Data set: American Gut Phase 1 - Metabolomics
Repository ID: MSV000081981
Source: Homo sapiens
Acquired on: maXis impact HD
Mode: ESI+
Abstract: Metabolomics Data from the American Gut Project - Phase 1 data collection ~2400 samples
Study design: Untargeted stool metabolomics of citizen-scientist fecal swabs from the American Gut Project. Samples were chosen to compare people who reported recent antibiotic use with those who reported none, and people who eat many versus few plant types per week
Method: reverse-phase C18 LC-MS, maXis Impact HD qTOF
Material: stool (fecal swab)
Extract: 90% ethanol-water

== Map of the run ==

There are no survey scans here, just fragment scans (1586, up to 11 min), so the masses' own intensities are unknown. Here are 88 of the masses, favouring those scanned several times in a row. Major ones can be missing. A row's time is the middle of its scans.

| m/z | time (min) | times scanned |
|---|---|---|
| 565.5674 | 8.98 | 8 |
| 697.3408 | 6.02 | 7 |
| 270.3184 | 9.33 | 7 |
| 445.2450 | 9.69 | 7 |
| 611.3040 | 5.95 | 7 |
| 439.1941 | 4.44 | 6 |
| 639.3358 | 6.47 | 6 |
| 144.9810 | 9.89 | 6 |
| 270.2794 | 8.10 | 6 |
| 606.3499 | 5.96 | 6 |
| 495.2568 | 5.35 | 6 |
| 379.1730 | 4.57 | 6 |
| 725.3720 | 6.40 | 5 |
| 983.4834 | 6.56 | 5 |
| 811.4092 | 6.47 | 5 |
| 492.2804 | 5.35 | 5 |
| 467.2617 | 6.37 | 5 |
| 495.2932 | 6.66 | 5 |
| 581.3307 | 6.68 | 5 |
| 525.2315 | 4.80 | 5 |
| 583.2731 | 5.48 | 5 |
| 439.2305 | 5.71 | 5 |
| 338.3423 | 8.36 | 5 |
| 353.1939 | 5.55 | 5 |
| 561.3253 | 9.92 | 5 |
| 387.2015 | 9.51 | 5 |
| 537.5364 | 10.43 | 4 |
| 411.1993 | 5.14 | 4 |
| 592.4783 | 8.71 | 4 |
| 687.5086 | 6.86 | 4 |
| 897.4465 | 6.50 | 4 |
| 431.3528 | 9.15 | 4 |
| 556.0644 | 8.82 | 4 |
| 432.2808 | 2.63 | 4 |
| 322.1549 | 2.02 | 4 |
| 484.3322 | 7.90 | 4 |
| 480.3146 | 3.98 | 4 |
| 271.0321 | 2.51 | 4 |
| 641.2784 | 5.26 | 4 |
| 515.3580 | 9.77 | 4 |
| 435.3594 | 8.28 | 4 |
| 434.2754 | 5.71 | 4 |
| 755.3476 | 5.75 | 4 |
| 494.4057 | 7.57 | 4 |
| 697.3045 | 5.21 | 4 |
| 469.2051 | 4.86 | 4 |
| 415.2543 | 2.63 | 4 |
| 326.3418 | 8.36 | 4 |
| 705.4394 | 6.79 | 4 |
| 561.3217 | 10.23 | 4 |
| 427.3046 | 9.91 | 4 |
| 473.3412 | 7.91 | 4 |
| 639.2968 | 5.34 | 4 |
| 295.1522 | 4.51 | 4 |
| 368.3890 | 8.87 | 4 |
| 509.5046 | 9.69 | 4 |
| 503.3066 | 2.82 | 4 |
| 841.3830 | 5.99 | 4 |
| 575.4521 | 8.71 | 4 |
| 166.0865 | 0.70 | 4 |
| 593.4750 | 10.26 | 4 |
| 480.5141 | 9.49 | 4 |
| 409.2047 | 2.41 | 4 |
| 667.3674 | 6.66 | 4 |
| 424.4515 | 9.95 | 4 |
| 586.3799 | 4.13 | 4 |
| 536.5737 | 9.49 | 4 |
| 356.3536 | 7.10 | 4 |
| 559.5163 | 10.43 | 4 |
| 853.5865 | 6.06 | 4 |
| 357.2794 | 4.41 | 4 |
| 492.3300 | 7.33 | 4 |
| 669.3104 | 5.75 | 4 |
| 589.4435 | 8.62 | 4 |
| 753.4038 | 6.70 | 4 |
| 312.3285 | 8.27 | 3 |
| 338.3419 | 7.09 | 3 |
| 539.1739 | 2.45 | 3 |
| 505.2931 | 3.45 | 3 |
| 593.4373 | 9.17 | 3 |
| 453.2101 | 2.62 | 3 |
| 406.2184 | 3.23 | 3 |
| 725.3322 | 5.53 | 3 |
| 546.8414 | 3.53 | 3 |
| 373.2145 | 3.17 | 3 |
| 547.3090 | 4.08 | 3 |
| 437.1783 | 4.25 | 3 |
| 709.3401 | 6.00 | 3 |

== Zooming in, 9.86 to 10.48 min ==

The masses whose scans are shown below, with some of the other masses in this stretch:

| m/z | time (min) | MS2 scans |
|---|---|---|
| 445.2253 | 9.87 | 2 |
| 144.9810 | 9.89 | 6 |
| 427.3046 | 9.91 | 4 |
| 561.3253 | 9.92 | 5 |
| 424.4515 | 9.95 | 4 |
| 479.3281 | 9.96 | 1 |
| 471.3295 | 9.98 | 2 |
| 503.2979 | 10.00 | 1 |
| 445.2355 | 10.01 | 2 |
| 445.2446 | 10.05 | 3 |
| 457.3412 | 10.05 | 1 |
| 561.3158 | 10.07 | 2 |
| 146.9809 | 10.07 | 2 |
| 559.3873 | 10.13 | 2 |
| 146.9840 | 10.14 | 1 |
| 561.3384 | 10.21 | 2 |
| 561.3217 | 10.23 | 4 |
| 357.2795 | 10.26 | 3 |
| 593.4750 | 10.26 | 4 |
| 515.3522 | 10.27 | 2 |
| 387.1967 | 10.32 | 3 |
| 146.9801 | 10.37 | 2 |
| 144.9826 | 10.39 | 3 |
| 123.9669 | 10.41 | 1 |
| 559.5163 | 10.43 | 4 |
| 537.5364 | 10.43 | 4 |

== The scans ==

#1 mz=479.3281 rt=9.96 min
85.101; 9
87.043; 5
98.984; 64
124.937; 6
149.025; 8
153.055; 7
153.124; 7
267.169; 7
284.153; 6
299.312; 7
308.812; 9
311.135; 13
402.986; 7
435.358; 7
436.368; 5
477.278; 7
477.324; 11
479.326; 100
Fragments with one fitting formula: 87.043 C4H7O2+, 85.101 C6H13+.

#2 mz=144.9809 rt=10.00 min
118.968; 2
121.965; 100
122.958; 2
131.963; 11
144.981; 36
Best ion formula, uncertain: C2H7ClO3P+. A better scan would help confirm this. Some main peaks are unassigned, so the spectrum may be mixed.

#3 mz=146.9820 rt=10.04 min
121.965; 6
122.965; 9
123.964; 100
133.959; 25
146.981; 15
Likely inorganic or metal-containing ion.

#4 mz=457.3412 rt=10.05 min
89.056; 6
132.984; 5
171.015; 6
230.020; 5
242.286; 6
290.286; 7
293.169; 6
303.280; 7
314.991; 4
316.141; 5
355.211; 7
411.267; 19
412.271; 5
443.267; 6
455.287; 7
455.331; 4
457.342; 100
Best ion formula, uncertain: C28H45N2O3+. A better scan would help confirm this.

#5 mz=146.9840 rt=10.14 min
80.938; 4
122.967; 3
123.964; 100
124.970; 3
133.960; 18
Likely inorganic or metal-containing ion.

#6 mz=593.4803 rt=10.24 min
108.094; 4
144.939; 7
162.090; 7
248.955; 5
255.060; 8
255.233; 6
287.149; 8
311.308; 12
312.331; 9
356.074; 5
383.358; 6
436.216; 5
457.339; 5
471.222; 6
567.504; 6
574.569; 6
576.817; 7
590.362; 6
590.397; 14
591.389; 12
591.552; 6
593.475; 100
Best ion formula, uncertain: C36H65O6+. A better scan would help confirm this.

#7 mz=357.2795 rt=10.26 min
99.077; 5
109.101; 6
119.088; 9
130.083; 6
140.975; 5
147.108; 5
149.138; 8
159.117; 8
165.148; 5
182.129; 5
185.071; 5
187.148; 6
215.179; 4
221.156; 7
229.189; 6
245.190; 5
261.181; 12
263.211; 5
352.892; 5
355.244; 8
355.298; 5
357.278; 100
Ion formula C24H37O2+; adduct and structure open. A better scan would help confirm this.

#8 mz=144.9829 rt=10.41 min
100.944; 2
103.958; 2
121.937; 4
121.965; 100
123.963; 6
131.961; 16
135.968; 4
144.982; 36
Likely inorganic or metal-containing ion.

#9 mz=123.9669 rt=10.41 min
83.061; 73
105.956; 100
Likely inorganic or metal-containing ion. A better scan would help confirm this.

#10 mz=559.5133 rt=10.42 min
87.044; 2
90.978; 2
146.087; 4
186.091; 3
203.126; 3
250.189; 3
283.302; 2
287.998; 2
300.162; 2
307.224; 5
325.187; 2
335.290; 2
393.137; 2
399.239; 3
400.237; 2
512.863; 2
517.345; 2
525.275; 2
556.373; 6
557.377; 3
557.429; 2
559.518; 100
Best ion formula, uncertain: C34H68N2NaO2+. Another ion of the same compound would help confirm this.

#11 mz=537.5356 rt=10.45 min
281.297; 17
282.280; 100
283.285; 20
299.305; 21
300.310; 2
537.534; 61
[M+H]+ of C34H68N2O2; a weak lead is N-[2-(hexadecanoylamino)ethyl]hexadecanamide, CCCCCCCCCCCCCCCC(=O)NCCNC(=O)CCCCCCCCCCCCCCC or something close to it. Class: Fatty Acyls.
Fragment ions:
m/z 282.280 C18H36NO+
m/z 299.305 C18H39N2O+
m/z 537.534 C34H69N2O2+ (precursor)

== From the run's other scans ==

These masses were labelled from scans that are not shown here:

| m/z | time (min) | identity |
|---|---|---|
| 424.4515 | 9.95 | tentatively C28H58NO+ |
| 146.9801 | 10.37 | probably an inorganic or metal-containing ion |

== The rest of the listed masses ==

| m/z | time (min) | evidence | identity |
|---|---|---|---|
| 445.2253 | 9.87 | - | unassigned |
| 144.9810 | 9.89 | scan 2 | tentatively C2H7ClO3P+ (the spectrum may be mixed) |
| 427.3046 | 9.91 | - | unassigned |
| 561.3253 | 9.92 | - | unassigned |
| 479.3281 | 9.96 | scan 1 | unassigned |
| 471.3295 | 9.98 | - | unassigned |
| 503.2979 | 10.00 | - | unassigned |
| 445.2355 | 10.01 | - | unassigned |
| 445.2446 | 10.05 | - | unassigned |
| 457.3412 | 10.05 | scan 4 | tentatively C28H45N2O3+ |
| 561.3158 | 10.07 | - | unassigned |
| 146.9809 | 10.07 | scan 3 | probably an inorganic or metal-containing ion |
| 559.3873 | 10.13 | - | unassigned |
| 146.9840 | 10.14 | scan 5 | probably an inorganic or metal-containing ion |
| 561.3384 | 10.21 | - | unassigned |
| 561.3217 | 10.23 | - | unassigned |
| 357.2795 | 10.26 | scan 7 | probably C24H37O2+ |
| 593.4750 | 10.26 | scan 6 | tentatively C36H65O6+ |
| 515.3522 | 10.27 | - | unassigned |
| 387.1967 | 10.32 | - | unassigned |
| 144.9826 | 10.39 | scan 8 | probably an inorganic or metal-containing ion |
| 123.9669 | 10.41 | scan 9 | probably an inorganic or metal-containing ion |
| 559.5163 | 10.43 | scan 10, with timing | probably [M+Na]+ of the molecule that gives 537.5364 (tentatively N-[2-(hexadecanoylamino)ethyl]hexadecanamide or an isomer), usually a lab contaminant |
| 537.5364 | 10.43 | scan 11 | tentatively N-[2-(hexadecanoylamino)ethyl]hexadecanamide or an isomer, C34H68N2O2 [M+H]+, usually a lab contaminant |

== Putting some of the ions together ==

- At 10.43 min, 2 masses probably come from one molecule, tentatively N-[2-(hexadecanoylamino)ethyl]hexadecanamide or an isomer (C34H68N2O2), usually a lab contaminant: 537.5364 [M+H]+ and 559.5163 [M+Na]+.